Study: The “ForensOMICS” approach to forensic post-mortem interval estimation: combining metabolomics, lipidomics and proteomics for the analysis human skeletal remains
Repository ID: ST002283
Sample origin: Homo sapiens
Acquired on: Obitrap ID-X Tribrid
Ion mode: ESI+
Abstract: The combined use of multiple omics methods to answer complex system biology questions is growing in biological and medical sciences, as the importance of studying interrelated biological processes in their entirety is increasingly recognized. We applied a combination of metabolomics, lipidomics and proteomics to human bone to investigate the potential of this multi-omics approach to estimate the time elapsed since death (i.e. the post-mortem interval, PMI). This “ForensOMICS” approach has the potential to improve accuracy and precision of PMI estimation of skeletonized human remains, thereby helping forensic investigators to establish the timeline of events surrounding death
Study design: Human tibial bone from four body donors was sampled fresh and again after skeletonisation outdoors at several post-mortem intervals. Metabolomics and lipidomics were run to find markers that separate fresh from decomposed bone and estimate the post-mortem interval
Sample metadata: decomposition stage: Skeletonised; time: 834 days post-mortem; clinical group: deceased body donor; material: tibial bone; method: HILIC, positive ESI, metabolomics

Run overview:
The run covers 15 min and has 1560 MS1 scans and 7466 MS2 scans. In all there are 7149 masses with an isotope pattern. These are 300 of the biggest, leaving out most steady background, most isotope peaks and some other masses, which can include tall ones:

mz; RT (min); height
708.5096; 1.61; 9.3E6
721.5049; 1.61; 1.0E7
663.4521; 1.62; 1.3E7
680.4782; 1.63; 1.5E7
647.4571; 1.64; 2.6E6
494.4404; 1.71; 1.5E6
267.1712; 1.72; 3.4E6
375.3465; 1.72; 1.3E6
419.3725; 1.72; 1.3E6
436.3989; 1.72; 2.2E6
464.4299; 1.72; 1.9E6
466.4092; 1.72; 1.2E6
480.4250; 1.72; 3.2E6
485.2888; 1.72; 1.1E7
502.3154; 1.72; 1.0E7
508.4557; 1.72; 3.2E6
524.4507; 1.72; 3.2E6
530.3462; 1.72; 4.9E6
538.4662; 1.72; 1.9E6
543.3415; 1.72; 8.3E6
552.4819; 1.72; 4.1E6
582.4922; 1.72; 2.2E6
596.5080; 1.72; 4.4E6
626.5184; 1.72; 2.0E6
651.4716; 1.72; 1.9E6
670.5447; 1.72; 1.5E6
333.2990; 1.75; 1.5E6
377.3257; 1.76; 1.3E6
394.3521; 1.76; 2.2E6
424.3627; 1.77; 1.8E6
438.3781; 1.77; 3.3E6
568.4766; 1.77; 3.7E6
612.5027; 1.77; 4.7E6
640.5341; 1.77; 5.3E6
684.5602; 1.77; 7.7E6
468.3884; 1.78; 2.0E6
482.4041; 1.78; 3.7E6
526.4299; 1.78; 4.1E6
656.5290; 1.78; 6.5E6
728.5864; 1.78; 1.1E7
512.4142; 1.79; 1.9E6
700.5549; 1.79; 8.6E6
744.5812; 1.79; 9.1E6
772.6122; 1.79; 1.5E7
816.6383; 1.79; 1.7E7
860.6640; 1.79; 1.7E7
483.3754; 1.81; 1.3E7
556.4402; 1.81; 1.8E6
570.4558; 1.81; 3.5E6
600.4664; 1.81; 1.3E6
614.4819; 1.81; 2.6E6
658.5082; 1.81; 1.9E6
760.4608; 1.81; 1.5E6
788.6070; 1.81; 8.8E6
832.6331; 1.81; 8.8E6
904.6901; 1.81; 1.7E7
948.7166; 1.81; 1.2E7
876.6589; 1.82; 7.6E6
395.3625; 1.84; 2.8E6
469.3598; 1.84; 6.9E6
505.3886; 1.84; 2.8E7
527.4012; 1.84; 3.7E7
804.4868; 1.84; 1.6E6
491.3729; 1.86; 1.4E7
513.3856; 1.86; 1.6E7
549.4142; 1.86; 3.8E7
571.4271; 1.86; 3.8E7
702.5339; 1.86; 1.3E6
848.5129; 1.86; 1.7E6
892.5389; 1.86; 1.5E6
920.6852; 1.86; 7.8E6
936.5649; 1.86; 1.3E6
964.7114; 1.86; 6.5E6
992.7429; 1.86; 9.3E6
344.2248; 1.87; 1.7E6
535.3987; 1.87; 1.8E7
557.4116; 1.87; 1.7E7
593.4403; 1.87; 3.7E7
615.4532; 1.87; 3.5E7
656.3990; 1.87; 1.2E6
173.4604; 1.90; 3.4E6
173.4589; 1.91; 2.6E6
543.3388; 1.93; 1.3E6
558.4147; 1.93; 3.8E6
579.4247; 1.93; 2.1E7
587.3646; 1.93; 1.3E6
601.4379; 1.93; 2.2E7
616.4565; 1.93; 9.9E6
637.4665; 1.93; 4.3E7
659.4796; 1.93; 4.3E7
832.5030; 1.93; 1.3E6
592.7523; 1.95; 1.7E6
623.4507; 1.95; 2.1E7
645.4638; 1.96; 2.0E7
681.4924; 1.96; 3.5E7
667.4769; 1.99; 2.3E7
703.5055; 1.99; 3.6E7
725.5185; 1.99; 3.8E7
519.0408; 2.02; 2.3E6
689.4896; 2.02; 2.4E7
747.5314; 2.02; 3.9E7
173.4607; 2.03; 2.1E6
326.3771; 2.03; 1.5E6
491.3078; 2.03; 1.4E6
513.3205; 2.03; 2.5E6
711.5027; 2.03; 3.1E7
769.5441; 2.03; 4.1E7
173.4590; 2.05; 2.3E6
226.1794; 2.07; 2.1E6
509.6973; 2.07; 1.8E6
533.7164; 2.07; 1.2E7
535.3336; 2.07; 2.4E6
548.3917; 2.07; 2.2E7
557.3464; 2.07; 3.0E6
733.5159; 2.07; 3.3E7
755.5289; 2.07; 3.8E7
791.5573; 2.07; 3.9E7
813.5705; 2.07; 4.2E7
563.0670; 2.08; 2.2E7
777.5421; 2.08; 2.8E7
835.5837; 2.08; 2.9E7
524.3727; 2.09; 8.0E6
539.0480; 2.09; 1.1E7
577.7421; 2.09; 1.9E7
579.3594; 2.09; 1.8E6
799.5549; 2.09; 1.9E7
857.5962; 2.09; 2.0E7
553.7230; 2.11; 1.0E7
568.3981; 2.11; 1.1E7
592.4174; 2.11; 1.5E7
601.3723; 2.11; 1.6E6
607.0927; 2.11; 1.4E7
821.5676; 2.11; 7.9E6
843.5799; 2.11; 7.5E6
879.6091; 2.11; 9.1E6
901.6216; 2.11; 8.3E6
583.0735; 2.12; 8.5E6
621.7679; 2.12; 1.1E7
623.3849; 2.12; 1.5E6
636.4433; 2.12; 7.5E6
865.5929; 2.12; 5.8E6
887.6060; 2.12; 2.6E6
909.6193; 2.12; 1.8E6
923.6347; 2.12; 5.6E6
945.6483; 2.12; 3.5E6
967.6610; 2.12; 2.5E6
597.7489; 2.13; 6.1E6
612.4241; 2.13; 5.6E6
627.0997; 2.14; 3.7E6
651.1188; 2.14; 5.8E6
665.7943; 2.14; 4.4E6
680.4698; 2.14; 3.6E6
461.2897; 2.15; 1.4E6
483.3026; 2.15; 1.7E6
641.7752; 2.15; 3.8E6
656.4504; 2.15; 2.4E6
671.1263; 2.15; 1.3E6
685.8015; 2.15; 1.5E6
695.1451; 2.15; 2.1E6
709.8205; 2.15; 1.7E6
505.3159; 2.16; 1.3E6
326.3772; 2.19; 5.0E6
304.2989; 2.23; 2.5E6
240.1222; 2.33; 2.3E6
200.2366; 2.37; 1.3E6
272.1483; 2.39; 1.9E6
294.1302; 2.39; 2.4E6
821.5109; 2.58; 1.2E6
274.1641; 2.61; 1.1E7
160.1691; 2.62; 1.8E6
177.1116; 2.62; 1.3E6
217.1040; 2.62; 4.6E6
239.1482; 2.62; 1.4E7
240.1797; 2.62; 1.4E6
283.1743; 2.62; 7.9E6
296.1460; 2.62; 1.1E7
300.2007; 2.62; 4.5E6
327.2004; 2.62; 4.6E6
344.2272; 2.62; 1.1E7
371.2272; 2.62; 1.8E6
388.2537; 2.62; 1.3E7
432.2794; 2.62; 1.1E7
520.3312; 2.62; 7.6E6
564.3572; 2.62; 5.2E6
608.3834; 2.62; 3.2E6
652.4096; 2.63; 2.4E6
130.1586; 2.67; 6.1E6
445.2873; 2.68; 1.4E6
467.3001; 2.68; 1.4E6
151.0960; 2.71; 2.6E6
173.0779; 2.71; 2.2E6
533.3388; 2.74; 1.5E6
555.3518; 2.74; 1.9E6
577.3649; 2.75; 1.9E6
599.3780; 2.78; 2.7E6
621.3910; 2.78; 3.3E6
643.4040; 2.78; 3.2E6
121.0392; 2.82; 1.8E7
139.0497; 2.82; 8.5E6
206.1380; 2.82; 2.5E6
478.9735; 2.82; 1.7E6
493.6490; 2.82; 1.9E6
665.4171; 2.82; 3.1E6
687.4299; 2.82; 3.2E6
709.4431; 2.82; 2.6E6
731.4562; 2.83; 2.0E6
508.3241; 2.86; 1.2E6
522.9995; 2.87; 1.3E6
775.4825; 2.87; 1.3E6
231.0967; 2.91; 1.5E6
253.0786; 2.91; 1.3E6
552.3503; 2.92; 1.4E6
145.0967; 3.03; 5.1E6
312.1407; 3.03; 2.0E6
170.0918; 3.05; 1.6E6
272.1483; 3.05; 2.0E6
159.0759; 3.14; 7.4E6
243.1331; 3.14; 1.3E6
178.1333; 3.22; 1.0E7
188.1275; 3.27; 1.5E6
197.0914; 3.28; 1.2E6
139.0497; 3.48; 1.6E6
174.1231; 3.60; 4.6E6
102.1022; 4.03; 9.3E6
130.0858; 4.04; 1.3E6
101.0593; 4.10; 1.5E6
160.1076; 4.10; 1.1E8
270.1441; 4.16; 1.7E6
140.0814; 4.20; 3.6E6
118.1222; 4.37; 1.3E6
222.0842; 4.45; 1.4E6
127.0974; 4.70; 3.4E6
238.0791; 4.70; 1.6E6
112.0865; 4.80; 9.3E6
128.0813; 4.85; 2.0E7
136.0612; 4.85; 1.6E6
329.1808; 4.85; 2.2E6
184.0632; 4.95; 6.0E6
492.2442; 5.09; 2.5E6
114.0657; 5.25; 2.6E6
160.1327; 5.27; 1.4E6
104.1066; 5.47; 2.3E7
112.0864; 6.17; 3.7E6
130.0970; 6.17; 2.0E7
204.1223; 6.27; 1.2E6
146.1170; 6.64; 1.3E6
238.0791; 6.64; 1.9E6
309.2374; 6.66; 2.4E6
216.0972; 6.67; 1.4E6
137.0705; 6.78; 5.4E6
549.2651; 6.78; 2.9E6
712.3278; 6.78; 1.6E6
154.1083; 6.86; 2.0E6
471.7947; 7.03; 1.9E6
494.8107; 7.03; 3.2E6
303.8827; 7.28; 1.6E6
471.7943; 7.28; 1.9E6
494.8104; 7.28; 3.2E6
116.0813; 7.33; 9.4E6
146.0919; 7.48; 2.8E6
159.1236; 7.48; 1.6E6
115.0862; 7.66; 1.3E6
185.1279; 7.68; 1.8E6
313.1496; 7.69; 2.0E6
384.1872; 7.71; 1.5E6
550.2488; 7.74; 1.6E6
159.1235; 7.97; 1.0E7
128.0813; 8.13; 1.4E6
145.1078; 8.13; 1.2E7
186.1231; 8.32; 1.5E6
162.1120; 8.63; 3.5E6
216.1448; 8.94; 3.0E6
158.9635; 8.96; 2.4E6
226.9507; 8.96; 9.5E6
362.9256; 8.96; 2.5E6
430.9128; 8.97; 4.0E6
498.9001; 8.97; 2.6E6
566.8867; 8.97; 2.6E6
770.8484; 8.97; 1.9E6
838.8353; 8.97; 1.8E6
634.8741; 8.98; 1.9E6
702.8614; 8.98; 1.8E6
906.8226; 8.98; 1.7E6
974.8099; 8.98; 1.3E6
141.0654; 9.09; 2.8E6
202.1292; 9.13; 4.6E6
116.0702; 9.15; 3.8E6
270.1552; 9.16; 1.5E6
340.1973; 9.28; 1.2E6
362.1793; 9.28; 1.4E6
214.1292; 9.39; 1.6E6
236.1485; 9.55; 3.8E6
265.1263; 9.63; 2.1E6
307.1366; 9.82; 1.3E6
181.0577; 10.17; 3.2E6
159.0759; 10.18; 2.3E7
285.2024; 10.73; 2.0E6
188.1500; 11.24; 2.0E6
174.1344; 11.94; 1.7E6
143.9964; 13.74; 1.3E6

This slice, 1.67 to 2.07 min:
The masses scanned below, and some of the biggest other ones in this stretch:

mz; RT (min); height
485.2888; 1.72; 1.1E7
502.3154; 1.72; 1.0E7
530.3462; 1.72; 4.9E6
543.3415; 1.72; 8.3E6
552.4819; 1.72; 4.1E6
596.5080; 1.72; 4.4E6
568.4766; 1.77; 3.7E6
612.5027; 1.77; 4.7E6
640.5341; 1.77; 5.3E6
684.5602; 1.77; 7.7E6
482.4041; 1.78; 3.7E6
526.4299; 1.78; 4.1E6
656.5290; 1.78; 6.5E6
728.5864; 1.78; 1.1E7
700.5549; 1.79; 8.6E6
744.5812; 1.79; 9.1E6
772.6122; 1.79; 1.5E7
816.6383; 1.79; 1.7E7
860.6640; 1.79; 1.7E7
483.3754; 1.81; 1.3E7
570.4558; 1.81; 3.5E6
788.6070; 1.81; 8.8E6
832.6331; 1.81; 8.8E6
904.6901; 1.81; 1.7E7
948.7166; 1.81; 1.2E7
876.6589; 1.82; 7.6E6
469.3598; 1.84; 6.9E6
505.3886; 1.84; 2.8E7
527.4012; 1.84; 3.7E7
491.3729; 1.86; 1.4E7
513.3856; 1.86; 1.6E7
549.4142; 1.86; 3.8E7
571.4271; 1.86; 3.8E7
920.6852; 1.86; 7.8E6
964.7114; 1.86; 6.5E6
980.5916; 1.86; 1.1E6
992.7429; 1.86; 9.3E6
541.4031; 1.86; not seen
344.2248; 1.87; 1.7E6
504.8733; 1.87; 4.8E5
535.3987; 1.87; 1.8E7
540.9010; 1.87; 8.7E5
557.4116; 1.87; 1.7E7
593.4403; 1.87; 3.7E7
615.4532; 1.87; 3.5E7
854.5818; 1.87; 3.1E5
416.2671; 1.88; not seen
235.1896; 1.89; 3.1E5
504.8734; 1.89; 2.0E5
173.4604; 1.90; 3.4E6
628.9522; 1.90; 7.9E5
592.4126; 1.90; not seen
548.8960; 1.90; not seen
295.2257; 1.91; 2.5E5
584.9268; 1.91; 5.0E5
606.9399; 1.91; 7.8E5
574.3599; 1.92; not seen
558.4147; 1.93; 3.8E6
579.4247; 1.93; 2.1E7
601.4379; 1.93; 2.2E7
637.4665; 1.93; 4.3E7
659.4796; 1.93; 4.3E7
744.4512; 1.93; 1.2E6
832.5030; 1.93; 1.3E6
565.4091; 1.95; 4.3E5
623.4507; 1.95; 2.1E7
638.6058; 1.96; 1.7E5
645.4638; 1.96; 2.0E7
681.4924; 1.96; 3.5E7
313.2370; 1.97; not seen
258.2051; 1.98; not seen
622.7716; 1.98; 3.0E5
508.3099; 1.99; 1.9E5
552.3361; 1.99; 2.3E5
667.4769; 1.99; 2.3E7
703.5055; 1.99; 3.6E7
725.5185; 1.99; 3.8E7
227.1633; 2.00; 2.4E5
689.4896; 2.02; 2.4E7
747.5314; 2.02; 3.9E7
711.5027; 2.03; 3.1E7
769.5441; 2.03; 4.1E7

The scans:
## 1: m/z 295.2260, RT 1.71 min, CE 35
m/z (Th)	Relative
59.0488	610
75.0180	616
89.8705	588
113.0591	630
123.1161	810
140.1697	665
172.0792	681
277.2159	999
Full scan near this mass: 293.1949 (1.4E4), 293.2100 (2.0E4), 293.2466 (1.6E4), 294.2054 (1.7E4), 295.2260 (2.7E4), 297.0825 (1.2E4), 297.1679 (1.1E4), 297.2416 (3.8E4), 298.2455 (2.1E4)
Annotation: Ion formula C18H31O3+; adduct and structure open.

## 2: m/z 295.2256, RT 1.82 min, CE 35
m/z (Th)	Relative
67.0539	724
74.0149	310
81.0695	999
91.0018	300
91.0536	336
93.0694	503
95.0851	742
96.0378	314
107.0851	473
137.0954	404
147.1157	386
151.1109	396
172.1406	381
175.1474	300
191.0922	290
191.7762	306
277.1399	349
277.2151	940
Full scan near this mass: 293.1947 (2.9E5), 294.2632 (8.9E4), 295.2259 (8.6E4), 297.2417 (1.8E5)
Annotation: Ion formula C18H31O3+; adduct and structure open.
Peaks: 277.2151: C18H29O2+ loss of H2O; 175.1474: C13H19+; 151.1109: C10H15O+; 147.1157: C11H15+; 137.0954: C9H13O+; 107.0851: C8H11+; 95.0851: C7H11+; 93.0694: C7H9+; 91.0536: C7H7+; 81.0695: C6H9+; 67.0539: C5H7+

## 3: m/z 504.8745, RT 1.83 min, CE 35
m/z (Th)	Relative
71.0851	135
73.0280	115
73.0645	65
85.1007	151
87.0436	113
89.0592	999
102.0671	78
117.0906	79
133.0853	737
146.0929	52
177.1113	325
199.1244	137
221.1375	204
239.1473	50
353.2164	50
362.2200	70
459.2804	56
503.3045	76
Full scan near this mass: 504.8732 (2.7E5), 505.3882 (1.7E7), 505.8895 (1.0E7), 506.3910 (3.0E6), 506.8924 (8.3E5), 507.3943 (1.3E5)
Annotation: No confident formula. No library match. The spectrum may be mixed.

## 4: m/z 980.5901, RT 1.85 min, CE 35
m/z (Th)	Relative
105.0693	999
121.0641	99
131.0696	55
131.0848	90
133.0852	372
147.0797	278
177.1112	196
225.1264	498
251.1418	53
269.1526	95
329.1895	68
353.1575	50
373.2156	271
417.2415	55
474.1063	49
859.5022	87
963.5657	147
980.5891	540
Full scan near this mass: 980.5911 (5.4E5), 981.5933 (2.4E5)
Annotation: No confident formula. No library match.

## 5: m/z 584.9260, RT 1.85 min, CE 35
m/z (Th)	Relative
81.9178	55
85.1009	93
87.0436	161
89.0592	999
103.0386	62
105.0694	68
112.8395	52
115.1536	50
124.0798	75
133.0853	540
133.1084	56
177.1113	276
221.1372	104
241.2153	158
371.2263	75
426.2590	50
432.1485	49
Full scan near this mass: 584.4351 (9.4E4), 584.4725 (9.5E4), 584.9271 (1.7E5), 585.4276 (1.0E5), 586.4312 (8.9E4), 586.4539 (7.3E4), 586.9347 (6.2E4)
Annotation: Reads as multiply charged ion. This ion alone may not settle the call. The spectrum may be mixed.

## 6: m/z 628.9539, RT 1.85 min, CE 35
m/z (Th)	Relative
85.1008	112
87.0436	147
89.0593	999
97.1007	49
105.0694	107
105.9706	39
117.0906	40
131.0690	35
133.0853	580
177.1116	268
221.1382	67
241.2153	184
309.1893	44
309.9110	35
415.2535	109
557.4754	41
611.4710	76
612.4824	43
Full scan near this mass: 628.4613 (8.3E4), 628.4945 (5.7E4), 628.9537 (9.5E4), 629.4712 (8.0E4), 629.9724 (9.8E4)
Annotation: No confident formula. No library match. The spectrum may be mixed.

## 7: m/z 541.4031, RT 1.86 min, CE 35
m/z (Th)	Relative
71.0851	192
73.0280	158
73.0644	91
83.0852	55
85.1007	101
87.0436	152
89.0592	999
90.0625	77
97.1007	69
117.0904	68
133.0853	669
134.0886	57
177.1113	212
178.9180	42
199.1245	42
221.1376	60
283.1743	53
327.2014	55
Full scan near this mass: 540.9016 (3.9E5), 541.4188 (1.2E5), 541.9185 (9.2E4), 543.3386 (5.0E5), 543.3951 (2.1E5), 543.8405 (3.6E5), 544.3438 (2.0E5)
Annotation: No confident formula. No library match.

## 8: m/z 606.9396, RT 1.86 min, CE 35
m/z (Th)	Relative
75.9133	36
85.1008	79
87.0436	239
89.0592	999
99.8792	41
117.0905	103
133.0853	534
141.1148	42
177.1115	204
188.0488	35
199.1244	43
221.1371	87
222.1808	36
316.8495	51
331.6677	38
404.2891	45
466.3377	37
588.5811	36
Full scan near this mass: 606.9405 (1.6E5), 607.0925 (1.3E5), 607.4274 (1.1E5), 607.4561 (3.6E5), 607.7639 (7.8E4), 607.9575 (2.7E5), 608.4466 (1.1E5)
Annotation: Reads as multiply charged ion. This ion alone may not settle the call. The spectrum may be mixed.

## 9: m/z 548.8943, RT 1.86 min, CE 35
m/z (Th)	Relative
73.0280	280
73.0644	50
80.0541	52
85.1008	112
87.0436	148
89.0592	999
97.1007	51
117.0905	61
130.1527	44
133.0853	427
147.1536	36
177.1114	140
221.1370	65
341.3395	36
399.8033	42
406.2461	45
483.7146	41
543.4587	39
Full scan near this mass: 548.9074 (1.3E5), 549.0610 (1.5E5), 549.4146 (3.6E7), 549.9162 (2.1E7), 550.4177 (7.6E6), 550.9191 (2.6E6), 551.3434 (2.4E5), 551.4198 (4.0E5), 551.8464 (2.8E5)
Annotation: No confident formula. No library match.

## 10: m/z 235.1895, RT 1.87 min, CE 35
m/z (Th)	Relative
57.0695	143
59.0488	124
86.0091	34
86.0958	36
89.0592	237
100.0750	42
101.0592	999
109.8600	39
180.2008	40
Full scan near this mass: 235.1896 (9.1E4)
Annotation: C12H27O4+; most likely C12H26O4 as [M+H]+. No structure assigned.
Peaks: 101.0592: C5H9O2+; 89.0592: C4H9O2+; 59.0488: C3H7O+; 57.0695: C4H9+

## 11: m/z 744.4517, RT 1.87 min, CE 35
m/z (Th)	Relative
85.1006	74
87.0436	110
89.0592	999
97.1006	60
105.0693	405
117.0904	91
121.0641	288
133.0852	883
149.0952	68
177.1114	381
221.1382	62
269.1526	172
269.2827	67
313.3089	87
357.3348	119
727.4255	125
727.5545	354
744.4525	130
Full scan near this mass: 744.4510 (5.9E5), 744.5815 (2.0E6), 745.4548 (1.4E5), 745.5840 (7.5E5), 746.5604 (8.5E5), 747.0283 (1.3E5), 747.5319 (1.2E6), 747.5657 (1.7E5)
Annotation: C38H66NO13+; most likely C38H62O13 as [M+NH4]+. No structure assigned. A better scan would help confirm this. The spectrum may be mixed.
Ranked candidates for C38H62O13 [M+NH4]+: CC(c1ccccc1)c1ccc(OCCOCCOCCOCCOCCOCCOCCOCCOCCOCCOCCOCCO)cc1 (in silico): 10%; OCCOCCOCCOCCOCCOCCOCCOCCOCCOCCOCCOCCOc1ccc(CCc2ccccc2)cc1 (in silico): 4%; not listed: 86%
Peaks: 744.4525: precursor; 357.3348: C22H45O3+; 313.3089: C20H41O2+; 269.2827: C18H37O+; 269.1526: C18H21O2+; 221.1382: C10H21O5+; 177.1114: C8H17O4+; 149.0952: C10H13O+; 133.0852: C6H13O3+; 121.0641: C8H9O+; 117.0904: C6H13O2+; 105.0693: C8H9+; 97.1006: C7H13+; 89.0592: C4H9O2+; 87.0436: C4H7O2+; 85.1006: C6H13+

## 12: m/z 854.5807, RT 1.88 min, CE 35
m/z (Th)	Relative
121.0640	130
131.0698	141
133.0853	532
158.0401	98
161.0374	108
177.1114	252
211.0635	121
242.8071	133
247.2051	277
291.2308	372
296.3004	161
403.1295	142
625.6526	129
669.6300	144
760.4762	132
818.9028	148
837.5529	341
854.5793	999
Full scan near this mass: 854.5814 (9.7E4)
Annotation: Ion formula probably C43H84NO15+. A better scan would help confirm this.
Peaks: 854.5793: precursor; 837.5529: C43H81O15+ loss of NH3; 291.2308: C19H31O2+; 247.2051: C17H27O+; 177.1114: C8H17O4+; 133.0853: C6H13O3+; 131.0698: C6H11O3+; 121.0640: C8H9O+

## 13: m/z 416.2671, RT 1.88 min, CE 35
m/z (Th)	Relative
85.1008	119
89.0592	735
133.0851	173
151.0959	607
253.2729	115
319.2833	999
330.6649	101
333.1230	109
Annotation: [M+NH4]+ of C18H38O7S; a weak lead is 2-[2-(2-dodecoxyethoxy)ethoxy]ethyl hydrogen sulfate, CCCCCCCCCCCCOCCOCCOCCOS(=O)(=O)O or something close to it.
Peaks: 319.2833: C18H39O4+ loss of H3NO3S; 151.0959: C6H15O4+; 133.0851: C6H13O3+; 89.0592: C4H9O2+; 85.1008: C6H13+

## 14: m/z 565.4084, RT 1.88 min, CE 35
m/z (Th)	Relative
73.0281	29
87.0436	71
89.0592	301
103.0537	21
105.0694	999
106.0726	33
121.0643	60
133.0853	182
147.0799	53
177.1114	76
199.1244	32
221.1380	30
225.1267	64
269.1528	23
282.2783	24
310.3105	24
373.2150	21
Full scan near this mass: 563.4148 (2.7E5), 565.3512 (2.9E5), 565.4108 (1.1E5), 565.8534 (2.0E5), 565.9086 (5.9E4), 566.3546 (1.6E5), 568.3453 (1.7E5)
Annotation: Reads as multiply charged ion. This ion alone may not settle the call. The spectrum may be mixed.

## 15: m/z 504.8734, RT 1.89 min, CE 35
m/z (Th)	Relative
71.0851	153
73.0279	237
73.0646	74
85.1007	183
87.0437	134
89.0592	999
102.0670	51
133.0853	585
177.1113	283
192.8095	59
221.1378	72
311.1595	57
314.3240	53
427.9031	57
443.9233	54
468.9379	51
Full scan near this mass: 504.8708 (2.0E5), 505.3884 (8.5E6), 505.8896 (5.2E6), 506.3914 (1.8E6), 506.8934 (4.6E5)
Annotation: No confident formula. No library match. The spectrum may be mixed.

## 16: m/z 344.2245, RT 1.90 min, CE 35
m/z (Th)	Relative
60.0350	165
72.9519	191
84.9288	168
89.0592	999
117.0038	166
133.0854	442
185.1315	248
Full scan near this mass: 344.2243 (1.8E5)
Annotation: No confident formula. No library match.

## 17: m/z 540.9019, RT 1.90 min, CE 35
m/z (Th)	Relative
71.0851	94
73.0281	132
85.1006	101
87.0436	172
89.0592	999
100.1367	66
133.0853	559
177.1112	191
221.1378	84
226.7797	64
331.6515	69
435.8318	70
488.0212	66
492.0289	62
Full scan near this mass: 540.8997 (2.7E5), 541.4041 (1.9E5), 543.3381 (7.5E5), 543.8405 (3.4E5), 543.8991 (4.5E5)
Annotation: No confident formula. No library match.

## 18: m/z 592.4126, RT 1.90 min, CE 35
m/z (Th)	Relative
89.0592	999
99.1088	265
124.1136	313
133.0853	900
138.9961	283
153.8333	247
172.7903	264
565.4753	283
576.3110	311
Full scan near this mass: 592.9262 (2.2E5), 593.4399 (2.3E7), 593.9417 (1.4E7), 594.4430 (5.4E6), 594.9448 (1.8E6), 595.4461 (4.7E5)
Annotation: No confident formula. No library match.

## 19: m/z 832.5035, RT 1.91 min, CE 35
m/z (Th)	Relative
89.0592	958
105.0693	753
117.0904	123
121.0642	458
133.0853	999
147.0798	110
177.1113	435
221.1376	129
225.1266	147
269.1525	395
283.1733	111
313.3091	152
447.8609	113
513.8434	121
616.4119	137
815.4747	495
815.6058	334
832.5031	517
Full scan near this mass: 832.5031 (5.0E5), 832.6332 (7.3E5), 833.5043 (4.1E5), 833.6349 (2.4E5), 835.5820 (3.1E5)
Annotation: C42H74NO15+; most likely C42H70O15 as [M+NH4]+. No structure assigned. The spectrum may be mixed.
Peaks: 832.5031: precursor; 815.4747: C42H71O15+ loss of NH3; 313.3091: C20H41O2+; 283.1733: C12H27O7+; 269.1525: C18H21O2+; 225.1266: C16H17O+; 221.1376: C10H21O5+; 177.1113: C8H17O4+; 147.0798: C10H11O+; 133.0853: C6H13O3+; 121.0642: C8H9O+; 117.0904: C6H13O2+; 105.0693: C8H9+; 89.0592: C4H9O2+

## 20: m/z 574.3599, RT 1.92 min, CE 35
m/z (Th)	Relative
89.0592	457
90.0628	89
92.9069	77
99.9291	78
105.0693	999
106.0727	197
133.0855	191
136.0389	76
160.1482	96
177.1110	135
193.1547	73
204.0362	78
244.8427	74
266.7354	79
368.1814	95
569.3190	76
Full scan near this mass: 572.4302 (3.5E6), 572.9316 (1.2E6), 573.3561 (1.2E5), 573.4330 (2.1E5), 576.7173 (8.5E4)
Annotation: Ion formula probably C26H56NO10S+. This ion alone may not settle the call.
Peaks: 177.1110: C8H17O4+; 136.0389: C7H6NO2+; 133.0855: C6H13O3+; 105.0693: C8H9+; 89.0592: C4H9O2+

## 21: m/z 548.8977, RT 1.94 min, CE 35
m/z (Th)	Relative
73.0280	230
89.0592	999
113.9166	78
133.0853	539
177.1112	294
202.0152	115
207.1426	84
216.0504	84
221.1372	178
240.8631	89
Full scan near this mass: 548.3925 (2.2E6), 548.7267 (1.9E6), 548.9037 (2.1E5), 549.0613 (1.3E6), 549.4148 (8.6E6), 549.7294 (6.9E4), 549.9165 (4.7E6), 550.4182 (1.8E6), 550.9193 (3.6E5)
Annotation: No confident formula. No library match.

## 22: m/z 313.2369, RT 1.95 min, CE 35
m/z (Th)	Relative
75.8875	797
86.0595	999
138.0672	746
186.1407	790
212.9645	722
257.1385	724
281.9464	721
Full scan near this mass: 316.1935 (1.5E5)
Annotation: Ion formula C18H33O4+; adduct and structure open. A better scan would help confirm this. Much of the strong signal is not assigned to this ion.

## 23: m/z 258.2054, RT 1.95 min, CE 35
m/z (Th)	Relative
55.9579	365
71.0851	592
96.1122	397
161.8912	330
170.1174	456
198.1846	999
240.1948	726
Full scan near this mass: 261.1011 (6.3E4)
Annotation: C14H28NO3+; most likely C14H27NO3 as [M+H]+. No structure assigned.
Ranked candidates for C14H27NO3 [M+H]+: N-(12-hydroxy-10-oxododecyl)acetamide, CC(=O)NCCCCCCCCCC(=O)CCO: 14%; not listed: 86%
Peaks: 240.1948: C14H26NO2+ loss of H2O; 198.1846: C12H24NO+ loss of C2H4O2; 170.1174: C9H16NO2+ loss of C5H12O; 71.0851: C5H11+

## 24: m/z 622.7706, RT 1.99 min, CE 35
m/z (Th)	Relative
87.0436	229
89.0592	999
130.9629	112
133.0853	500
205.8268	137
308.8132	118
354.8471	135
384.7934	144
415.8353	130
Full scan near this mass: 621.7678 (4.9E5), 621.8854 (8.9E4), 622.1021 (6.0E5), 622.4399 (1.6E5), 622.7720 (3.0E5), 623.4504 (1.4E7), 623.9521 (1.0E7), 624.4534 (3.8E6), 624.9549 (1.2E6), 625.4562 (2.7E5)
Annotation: No confident formula. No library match. The spectrum may be mixed.

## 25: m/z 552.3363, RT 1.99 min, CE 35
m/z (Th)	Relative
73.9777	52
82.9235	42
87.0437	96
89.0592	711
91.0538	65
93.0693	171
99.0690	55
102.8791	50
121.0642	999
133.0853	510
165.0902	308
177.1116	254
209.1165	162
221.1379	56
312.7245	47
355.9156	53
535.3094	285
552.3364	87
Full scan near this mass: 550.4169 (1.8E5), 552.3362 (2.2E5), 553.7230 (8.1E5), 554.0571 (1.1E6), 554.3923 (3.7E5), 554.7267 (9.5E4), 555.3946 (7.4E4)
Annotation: [M+NH4]+ of C26H46O11, probably OCCOCCOCCOCCOCCOCCOCCOCCOCCOCCOc1ccccc1. Class: Phenol ethers.
Ranked candidates for C26H46O11 [M+NH4]+: OCCOCCOCCOCCOCCOCCOCCOCCOCCOCCOc1ccccc1: 73%; not listed: 27%
Peaks: 552.3364: precursor; 535.3094: C26H47O11+ loss of NH3; 221.1379: C10H21O5+ from *CCOCCOCCOCCOCCO; 209.1165: C12H17O3+ from *CCOCCOCCOc1ccccc1; 177.1116: C8H17O4+ from *CCOCCOCCOCCO; 165.0902: C10H13O2+ from *CCOCCOc1ccccc1; 133.0853: C6H13O3+ from *CCOCCOCCO; 121.0642: C8H9O+ from *CCOc1ccccc1; 93.0693: C7H9+; 91.0538: C7H7+; 89.0592: C4H9O2+ from *CCOCCO; 87.0437: C4H7O2+

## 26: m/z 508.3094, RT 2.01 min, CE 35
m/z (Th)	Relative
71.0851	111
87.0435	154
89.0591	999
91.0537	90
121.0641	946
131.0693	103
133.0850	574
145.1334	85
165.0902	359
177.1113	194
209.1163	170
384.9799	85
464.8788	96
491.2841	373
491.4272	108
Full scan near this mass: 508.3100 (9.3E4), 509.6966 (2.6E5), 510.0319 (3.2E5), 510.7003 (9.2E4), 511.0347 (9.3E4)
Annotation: [M+NH4]+ of C24H42O10, probably OCCOCCOCCOCCOCCOCCOCCOCCOCCOc1ccccc1.
Ranked candidates for C24H42O10 [M+NH4]+: OCCOCCOCCOCCOCCOCCOCCOCCOCCOc1ccccc1: 75%; not listed: 25%
Peaks: 491.2841: C24H43O10+ loss of NH3; 209.1163: C12H17O3+ from *CCOCCOCCOc1ccccc1; 177.1113: C8H17O4+ from *CCOCCOCCOCCO; 165.0902: C10H13O2+ from *CCOCCOc1ccccc1; 133.0850: C6H13O3+ from *CCOCCOCCO; 131.0693: C6H11O3+; 121.0641: C8H9O+ from *CCOc1ccccc1; 91.0537: C7H7+; 89.0591: C4H9O2+ from *CCOCCO; 87.0435: C4H7O2+; 71.0851: C5H11+

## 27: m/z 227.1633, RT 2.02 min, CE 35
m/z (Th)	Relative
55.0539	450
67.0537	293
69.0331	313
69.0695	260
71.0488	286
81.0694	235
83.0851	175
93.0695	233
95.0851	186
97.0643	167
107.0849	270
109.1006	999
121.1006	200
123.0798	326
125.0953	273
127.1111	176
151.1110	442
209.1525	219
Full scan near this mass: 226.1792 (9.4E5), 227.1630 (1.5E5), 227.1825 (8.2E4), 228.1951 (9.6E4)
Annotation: Ion formula C13H23O3+; adduct and structure open.
Peaks: 209.1525: C13H21O2+ loss of H2O; 151.1110: C10H15O+ loss of C3H8O2; 127.1111: C8H15O+; 125.0953: C8H13O+; 123.0798: C8H11O+; 121.1006: C9H13+; 109.1006: C8H13+; 107.0849: C8H11+; 97.0643: C6H9O+; 95.0851: C7H11+; 93.0695: C7H9+; 83.0851: C6H11+; 81.0694: C6H9+; 71.0488: C4H7O+; 69.0695: C5H9+; 69.0331: C4H5O+; 67.0537: C5H7+; 55.0539: C4H7+

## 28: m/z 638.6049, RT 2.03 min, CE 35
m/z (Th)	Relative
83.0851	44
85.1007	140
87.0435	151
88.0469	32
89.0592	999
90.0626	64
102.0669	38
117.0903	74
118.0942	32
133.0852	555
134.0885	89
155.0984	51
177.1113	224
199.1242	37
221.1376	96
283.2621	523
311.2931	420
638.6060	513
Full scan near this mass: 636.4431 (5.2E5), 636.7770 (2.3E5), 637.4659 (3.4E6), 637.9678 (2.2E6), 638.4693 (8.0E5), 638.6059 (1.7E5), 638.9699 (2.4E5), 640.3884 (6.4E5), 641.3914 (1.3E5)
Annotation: No confident formula. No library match. The spectrum may be mixed.

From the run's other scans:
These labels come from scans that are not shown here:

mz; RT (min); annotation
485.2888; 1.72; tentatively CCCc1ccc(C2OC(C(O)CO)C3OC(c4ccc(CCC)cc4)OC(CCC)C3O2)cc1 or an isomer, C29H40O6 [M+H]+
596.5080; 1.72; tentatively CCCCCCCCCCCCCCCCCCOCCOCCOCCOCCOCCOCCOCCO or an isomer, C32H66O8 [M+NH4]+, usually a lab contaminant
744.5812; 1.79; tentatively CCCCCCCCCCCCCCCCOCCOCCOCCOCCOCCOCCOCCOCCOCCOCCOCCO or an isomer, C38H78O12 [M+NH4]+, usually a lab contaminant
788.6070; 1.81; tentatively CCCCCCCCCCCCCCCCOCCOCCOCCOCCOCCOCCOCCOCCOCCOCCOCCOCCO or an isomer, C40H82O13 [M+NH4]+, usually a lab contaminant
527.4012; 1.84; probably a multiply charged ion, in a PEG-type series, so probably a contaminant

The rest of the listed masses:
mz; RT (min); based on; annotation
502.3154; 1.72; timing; probably [M+NH4]+ of the molecule that gives 485.2888 (C29H40O6)
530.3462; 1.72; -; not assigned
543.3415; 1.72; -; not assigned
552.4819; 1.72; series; probably a PEG-type polymer or detergent, in a series with steps of C2H4O
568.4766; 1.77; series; probably a PEG-type polymer or detergent, in a series with steps of C2H4O
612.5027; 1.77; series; probably a PEG-type polymer or detergent, in a series with steps of C2H4O
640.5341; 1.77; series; probably a PEG-type polymer or detergent, in a series with steps of C2H4O
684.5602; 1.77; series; probably a PEG-type polymer or detergent, in a series with steps of C2H4O
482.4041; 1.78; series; probably a PEG-type polymer or detergent, in a series with steps of C2H4O
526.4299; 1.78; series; probably a PEG-type polymer or detergent, in a series with steps of C2H4O
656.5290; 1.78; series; probably a PEG-type polymer or detergent, in a series with steps of C2H4O
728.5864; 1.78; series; probably a PEG-type polymer or detergent, in a series with steps of C2H4O
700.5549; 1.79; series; probably a PEG-type polymer or detergent, in a series with steps of C2H4O
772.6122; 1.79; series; probably a PEG-type polymer or detergent, in a series with steps of C2H4O
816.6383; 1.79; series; probably a PEG-type polymer or detergent, in a series with steps of C2H4O
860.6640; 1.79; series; probably a PEG-type polymer or detergent, in a series with steps of C2H4O
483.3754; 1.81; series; probably a PEG-type polymer or detergent, in a series with steps of C2H4O
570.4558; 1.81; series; probably a PEG-type polymer or detergent, in a series with steps of C2H4O
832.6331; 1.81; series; probably a PEG-type polymer or detergent, in a series with steps of C2H4O
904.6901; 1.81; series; probably a PEG-type polymer or detergent, in a series with steps of C2H4O
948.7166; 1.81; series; probably a PEG-type polymer or detergent, in a series with steps of C2H4O
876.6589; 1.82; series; probably a PEG-type polymer or detergent, in a series with steps of C2H4O
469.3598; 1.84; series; probably a PEG-type polymer or detergent, in a series with steps of C2H4O
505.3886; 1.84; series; probably a PEG-type polymer or detergent, in a series with steps of C2H4O
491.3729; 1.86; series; probably a PEG-type polymer or detergent, in a series with steps of C2H4O
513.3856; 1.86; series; probably a PEG-type polymer or detergent, in a series with steps of C2H4O
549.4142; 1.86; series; probably a PEG-type polymer or detergent, in a series with steps of C2H4O
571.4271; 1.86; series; probably a PEG-type polymer or detergent, in a series with steps of C2H4O
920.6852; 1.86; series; probably a PEG-type polymer or detergent, in a series with steps of C2H4O
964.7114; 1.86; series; probably a PEG-type polymer or detergent, in a series with steps of C2H4O
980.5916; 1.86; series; probably a PEG-type polymer or detergent, in a series with steps of C2H4O
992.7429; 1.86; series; probably a PEG-type polymer or detergent, in a series with steps of C2H4O
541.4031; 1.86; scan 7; not assigned
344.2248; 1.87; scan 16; not assigned
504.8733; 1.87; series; probably a PEG-type polymer or detergent, in a series with steps of C2H4O
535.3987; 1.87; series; probably a PEG-type polymer or detergent, in a series with steps of C2H4O
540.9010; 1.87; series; probably a PEG-type polymer or detergent, in a series with steps of C2H4O
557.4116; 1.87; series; probably a PEG-type polymer or detergent, in a series with steps of C2H4O
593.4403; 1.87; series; probably a PEG-type polymer or detergent, in a series with steps of C2H4O
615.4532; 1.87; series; probably a PEG-type polymer or detergent, in a series with steps of C2H4O
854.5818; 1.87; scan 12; tentatively C43H84NO15+, in a PEG-type series, so probably a contaminant
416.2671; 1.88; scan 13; tentatively 2-[2-(2-dodecoxyethoxy)ethoxy]ethyl hydrogen sulfate or an isomer, C18H38O7S [M+NH4]+, usually a lab contaminant (not in the survey scan, so doubtful)
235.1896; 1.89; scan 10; probably C12H26O4 [M+H]+
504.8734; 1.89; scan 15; not assigned
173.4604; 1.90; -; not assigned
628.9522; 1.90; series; probably a PEG-type polymer or detergent, in a series with steps of C2H4O
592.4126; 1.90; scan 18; not assigned
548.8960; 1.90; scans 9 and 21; not assigned
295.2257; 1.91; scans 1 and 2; probably C18H31O3+
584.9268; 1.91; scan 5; probably a multiply charged ion, in a PEG-type series, so probably a contaminant
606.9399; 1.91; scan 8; probably a multiply charged ion, in a PEG-type series, so probably a contaminant
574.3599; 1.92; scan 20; tentatively C26H56NO10S+ (not in the survey scan, so doubtful)
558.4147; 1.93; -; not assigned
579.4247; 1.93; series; probably a PEG-type polymer or detergent, in a series with steps of C2H4O
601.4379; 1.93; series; probably a PEG-type polymer or detergent, in a series with steps of C2H4O
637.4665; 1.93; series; probably a PEG-type polymer or detergent, in a series with steps of C2H4O
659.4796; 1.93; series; probably a PEG-type polymer or detergent, in a series with steps of C2H4O
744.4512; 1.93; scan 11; probably C38H62O13 [M+NH4]+ (the spectrum may be mixed), in a PEG-type series, so probably a contaminant
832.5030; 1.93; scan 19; probably C42H70O15 [M+NH4]+ (the spectrum may be mixed), in a PEG-type series, so probably a contaminant
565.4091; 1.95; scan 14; probably a multiply charged ion, in a PEG-type series, so probably a contaminant
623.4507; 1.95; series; probably a PEG-type polymer or detergent, in a series with steps of C2H4O
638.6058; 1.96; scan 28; not assigned
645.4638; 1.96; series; probably a PEG-type polymer or detergent, in a series with steps of C2H4O
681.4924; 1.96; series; probably a PEG-type polymer or detergent, in a series with steps of C2H4O
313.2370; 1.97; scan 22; probably C18H33O4+ (the spectrum may be mixed) (not in the survey scan, so doubtful)
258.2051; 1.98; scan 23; probably C14H27NO3 [M+H]+ (not in the survey scan, so doubtful)
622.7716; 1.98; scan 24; not assigned
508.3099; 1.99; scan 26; likely OCCOCCOCCOCCOCCOCCOCCOCCOCCOc1ccccc1, C24H42O10 [M+NH4]+, usually a lab contaminant
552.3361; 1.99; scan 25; likely OCCOCCOCCOCCOCCOCCOCCOCCOCCOCCOc1ccccc1, C26H46O11 [M+NH4]+, usually a lab contaminant
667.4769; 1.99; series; probably a PEG-type polymer or detergent, in a series with steps of C2H4O
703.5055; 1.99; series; probably a PEG-type polymer or detergent, in a series with steps of C2H4O
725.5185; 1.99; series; probably a PEG-type polymer or detergent, in a series with steps of C2H4O
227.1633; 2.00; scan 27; C13H23O3+
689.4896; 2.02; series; probably a PEG-type polymer or detergent, in a series with steps of C2H4O
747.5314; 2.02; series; probably a PEG-type polymer or detergent, in a series with steps of C2H4O
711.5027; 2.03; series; probably a PEG-type polymer or detergent, in a series with steps of C2H4O
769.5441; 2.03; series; probably a PEG-type polymer or detergent, in a series with steps of C2H4O

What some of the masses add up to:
- At 1.72 min, 2 masses probably come from one molecule, tentatively CCCc1ccc(C2OC(C(O)CO)C3OC(c4ccc(CCC)cc4)OC(CCC)C3O2)cc1 or an isomer (C29H40O6): 485.2888 [M+H]+ and 502.3154 [M+NH4]+.